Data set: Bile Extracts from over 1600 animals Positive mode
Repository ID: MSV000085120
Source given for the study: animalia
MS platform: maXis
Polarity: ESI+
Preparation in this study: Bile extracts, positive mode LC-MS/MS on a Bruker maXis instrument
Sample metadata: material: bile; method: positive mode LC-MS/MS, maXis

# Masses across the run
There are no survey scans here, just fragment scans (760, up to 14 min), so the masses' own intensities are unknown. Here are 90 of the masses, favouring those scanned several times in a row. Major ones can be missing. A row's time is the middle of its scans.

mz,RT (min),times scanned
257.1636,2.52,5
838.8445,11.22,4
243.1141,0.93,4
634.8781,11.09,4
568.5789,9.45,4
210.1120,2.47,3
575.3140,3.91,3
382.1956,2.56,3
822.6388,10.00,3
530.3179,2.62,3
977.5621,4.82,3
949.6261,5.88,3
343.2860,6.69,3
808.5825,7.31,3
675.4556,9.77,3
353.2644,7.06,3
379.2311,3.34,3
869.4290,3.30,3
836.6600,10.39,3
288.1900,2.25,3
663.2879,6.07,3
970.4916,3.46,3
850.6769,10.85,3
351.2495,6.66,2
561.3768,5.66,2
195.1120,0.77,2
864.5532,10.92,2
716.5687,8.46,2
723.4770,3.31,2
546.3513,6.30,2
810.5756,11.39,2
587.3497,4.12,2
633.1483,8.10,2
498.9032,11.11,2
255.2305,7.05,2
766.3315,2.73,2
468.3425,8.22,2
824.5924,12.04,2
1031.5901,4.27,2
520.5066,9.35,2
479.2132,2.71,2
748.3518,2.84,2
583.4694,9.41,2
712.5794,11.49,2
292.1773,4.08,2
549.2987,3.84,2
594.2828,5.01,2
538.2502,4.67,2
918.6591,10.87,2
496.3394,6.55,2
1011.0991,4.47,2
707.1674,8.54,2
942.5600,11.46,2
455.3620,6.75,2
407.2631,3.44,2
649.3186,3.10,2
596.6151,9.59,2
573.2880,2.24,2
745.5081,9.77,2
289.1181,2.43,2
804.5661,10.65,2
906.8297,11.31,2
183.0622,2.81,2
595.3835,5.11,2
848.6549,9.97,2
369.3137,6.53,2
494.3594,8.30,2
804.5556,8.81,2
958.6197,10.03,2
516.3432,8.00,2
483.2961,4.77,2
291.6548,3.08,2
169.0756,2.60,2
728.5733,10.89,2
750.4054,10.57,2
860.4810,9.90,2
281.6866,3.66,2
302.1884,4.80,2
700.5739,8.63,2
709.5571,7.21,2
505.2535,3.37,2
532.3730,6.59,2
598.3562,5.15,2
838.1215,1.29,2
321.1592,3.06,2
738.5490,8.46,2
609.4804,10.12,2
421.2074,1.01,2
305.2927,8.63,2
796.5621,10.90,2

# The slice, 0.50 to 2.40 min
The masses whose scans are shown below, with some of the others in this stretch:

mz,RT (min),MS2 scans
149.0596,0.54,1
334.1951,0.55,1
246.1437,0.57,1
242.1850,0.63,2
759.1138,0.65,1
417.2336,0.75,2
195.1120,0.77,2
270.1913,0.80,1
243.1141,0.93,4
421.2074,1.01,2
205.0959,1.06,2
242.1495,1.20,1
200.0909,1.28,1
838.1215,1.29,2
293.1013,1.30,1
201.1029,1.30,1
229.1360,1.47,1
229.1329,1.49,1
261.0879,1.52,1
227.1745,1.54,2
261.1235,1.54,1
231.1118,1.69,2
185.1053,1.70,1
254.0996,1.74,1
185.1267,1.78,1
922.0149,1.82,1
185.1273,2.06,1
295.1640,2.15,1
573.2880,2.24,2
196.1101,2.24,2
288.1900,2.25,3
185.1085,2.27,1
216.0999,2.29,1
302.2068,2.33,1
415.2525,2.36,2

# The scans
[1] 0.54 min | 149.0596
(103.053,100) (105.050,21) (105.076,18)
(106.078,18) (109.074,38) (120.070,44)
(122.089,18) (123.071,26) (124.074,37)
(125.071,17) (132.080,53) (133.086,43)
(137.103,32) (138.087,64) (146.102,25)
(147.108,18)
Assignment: Best ion formula, uncertain: C9H9O2+.

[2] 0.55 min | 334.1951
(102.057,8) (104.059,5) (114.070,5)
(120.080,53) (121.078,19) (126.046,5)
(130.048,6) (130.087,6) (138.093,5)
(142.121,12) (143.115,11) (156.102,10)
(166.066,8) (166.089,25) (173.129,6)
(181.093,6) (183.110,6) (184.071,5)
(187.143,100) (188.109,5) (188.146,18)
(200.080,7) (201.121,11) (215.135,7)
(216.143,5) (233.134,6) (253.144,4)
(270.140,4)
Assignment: Small ions: 156.102 C8H14NO2+, 130.087 C6H12NO2+.

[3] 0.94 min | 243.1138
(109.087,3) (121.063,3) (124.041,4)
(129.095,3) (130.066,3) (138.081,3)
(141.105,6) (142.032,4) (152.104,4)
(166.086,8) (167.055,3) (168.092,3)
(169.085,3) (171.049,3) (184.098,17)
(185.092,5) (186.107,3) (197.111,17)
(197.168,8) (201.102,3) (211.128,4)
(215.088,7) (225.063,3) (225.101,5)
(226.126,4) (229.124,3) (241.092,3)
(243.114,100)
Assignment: Mass differences fit C2H2O to 201.102.

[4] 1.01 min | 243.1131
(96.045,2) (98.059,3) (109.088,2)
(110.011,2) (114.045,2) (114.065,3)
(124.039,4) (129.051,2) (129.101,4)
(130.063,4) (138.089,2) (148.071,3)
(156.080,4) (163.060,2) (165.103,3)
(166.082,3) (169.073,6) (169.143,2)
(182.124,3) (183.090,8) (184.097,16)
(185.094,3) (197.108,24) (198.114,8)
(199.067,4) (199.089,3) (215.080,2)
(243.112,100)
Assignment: C14H15N2O2+; most likely C14H14N2O2 as [M+H]+. No structure assigned.
Peak assignments: 243.112 C14H15N2O2+ precursor; 215.080 C12H11N2O2+ loss of C2H4; 197.108 C13H13N2+ loss of CH2O2; 185.094 C13H13O+ loss of CH2N2O; 183.090 C12H11N2+ loss of C2H4O2; 156.080 C11H10N+ loss of C3H5NO2; 138.089 C8H12NO+ loss of C6H3NO; 124.039 C6H6NO2+ loss of C8H9N; 98.059 C5H8NO+ loss of C9H7NO; 96.045 C5H6NO+ loss of C9H9NO

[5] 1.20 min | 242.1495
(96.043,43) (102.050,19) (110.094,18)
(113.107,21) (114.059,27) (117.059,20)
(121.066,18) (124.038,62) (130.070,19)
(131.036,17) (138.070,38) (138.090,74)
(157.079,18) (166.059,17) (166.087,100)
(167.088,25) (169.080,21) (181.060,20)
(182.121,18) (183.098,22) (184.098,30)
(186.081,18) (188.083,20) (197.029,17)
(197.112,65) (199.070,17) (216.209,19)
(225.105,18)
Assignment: Mass differences fit C5H7NO3 to 113.107. Small ions: 113.107 C6H13N2+.

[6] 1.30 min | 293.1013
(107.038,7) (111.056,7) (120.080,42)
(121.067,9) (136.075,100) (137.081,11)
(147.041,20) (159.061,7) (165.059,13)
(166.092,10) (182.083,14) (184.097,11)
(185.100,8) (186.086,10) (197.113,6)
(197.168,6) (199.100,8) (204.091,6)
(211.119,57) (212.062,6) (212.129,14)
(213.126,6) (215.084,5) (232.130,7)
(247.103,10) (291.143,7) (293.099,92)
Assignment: Small ions: 120.080 C8H10N+, 111.056 C5H7N2O+. Commonly read as 120.080 (phenylalanine immonium), though other structures fit.

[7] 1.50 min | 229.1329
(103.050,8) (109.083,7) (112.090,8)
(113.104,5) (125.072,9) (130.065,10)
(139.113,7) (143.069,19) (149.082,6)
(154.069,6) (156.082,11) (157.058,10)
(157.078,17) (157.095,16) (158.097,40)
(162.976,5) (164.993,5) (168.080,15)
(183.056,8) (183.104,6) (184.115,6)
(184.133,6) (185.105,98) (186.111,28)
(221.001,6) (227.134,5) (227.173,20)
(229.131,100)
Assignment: C14H17N2O+; most likely C14H16N2O as [M+H]+. No structure assigned.
Peak assignments: 229.131 C14H17N2O+ precursor; 185.105 C12H13N2+ loss of C2H4O; 168.080 C12H10N+ loss of C2H7NO; 158.097 C11H12N+ loss of C3H5NO; 130.065 C9H8N+ loss of C5H9NO

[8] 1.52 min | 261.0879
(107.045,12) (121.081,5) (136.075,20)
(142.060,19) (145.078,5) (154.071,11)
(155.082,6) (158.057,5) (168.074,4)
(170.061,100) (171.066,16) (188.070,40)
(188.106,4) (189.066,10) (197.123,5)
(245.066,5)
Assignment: Candidate ion formulas, none certain: C13H13N2O4+, score 0.23.

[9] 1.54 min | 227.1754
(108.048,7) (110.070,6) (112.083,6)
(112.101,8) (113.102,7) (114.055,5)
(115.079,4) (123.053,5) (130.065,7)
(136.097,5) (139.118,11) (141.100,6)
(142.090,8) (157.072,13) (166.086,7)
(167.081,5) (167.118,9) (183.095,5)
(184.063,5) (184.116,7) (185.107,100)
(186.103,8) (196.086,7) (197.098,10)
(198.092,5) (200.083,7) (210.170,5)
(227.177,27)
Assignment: Small ions: 114.055 C5H8NO2+.

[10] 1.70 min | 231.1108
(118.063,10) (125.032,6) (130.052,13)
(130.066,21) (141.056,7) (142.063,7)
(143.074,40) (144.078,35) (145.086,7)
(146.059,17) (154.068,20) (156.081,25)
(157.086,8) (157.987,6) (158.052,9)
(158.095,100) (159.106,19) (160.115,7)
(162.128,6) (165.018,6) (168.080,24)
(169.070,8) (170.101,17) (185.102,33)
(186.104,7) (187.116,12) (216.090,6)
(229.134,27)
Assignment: Composition C13H15N2O2+; not identified further.
Peak assignments: 168.080 C12H10N+ loss of CH5NO2; 158.095 C11H12N+ loss of C2H3NO2; 156.081 C11H10N+ loss of C2H5NO2; 146.059 C9H8NO+ loss of C4H7NO; 142.063 C10H8N+ loss of C3H7NO2; 130.066 C9H8N+ loss of C4H7NO2
Chance of each structure for C13H14N2O2 [M+H]+: 0.37 Tetrahydroharman-3-carboxylic acid, CC1NC(C(=O)O)Cc2c1[nH]c1ccccc21; 0.03 CC1(C(=O)O)NCCc2c1[nH]c1ccccc21; 0.60 other

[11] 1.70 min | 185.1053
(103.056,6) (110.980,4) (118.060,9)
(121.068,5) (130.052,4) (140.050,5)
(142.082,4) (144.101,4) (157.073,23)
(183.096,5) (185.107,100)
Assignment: Composition C12H13N2+; not identified further. A better scan would help confirm this.

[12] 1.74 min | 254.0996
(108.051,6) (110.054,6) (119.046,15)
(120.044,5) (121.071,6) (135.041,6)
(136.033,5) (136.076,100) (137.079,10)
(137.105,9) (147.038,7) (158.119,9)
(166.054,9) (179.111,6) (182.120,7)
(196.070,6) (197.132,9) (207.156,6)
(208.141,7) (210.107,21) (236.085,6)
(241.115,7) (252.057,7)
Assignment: Tentatively N-Lactoyl-tyrosine (N-Lac-Tyr), CC(O)C(=O)NC(Cc1ccc(O)cc1)C(=O)O or a related isomer (C12H15NO5, [M+H]+). A better scan would help confirm this.
Peak assignments: 136.076 C8H10NO+ loss of C4H6O4; 120.044 C7H6NO+ loss of C5H10O4
Chance of each structure for C12H15NO5 [M+H]+: 0.36 N-Lactoyl-tyrosine (N-Lac-Tyr), CC(O)C(=O)NC(Cc1ccc(O)cc1)C(=O)O; 0.64 other

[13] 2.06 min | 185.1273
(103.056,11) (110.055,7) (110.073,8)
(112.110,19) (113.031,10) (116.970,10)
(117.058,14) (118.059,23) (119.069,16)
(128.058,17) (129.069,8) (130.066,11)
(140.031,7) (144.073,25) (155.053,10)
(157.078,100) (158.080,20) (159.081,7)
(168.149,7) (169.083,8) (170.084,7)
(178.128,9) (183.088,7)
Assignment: Small ions: 112.110 C7H14N+.

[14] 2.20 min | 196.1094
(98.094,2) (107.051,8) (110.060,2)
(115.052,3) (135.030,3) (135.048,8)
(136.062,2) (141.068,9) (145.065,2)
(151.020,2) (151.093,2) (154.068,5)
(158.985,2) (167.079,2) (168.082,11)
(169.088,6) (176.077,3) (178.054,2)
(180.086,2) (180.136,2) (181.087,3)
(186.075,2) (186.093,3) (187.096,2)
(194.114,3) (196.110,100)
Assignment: Best ion formula, uncertain: C12H15NNa+. Another ion of the same compound would help confirm this.

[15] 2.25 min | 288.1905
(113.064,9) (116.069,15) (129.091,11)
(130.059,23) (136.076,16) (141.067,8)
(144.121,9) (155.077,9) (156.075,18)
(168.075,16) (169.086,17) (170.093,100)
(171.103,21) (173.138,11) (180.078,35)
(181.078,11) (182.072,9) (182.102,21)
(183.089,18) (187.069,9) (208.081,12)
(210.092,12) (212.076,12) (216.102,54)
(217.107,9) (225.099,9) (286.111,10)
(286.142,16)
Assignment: Best ion formula, uncertain: C13H26N3O4+. A better scan would help confirm this.
Peak assignments: 187.069 C7H11N2O4+ loss of C6H15N; 169.086 C9H13O3+ loss of C4H13N3O; 156.075 C6H10N3O2+ loss of C7H16O2; 136.076 C8H10NO+; 130.059 C4H8N3O2+ loss of C9H18O2; 129.091 C7H13O2+ loss of C6H13N3O2; 116.069 C5H10NO2+ loss of C8H16N2O2
Chance of each structure for C13H25N3O4 [M+H]+: 0.06 Val-Gly-Ile, CCC(C)C(NC(=O)CNC(=O)C(N)C(C)C)C(=O)O; 0.04 Gly-Val-Ile, CCC(C)C(NC(=O)C(NC(=O)CN)C(C)C)C(=O)O; 0.03 Gly-Ile-Val, CCC(C)C(NC(=O)CN)C(=O)NC(C(=O)O)C(C)C; 0.87 other

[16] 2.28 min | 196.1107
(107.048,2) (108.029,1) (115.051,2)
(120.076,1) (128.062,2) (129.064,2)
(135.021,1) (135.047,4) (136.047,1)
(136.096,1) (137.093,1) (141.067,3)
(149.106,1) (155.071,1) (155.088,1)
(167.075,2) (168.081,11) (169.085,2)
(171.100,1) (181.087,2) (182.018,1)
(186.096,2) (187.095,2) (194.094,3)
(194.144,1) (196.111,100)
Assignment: C14H14N+; most likely C14H13N as [M+H]+. No structure assigned.

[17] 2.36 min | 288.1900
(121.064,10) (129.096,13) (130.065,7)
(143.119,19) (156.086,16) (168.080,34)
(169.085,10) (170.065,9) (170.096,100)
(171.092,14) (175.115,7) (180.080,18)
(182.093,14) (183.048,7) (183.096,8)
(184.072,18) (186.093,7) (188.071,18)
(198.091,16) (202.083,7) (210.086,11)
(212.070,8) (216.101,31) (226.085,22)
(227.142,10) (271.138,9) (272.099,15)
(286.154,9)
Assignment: Composition C13H26N3O4+; not identified further. A better scan would help confirm this. Some main peaks are unassigned, so the spectrum may be mixed.

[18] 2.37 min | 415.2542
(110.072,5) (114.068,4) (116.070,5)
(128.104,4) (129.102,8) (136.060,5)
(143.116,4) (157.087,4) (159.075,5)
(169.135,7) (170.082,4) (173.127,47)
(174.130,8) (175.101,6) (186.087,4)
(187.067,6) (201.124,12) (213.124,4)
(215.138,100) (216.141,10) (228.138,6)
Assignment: C19H35N4O6+; most likely C19H34N4O6 as [M+H]+. No structure assigned. Class: Polypeptides.
Peak assignments: 228.138 C15H18NO+; 215.138 C10H19N2O3+; 213.124 C10H17N2O3+; 201.124 C9H17N2O3+; 186.087 C7H12N3O3+; 173.127 C8H17N2O2+; 170.082 C8H12NO3+; 159.075 C6H11N2O3+; 143.116 C7H15N2O+; 136.060 C4H10NO4+; 129.102 C6H13N2O+; 116.070 C5H10NO2+; 110.072 C5H8N3+
Chance of each structure for C19H34N4O6 [M+H]+: 0.04 CC(C)C(NC(=O)C1CCCN1C(=O)C(NC(=O)C(N)C(C)O)C(C)C)C(=O)O (in silico); 0.04 CCC(C)C(NC(=O)C(N)CO)C(=O)N1CCCC1C(=O)NC(C(=O)O)C(C)C (in silico); 0.03 CC(C)CC(NC(=O)C(N)CO)C(=O)N1CCCC1C(=O)NC(C(=O)O)C(C)C (in silico); 0.89 other

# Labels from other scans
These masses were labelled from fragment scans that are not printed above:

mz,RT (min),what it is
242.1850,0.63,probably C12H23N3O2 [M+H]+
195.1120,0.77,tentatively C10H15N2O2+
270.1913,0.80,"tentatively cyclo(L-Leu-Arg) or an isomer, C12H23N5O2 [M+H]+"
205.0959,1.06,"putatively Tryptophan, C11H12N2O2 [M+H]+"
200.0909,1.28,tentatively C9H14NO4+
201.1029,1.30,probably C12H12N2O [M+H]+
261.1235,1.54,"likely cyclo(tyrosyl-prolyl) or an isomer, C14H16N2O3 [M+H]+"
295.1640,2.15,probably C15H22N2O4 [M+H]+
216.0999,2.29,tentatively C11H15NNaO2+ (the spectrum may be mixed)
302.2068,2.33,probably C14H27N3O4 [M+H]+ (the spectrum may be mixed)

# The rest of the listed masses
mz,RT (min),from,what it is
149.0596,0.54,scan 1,tentatively C9H9O2+
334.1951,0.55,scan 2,no label
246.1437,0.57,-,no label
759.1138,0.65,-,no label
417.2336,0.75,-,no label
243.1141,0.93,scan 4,probably C14H14N2O2 [M+H]+
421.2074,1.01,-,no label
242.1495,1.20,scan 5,no label
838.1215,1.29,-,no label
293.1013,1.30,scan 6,no label
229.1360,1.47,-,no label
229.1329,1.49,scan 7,probably C14H16N2O [M+H]+
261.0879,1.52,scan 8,no label
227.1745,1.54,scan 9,no label
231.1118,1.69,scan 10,C13H15N2O2+
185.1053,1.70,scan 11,probably C12H13N2+
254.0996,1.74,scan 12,"tentatively N-Lactoyl-tyrosine (N-Lac-Tyr) or an isomer, C12H15NO5 [M+H]+"
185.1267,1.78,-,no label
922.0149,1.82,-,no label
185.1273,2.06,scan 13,no label
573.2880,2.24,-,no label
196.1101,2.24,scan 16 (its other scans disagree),probably C14H13N [M+H]+
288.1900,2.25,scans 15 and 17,tentatively C13H26N3O4+
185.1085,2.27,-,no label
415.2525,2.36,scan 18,probably C19H34N4O6 [M+H]+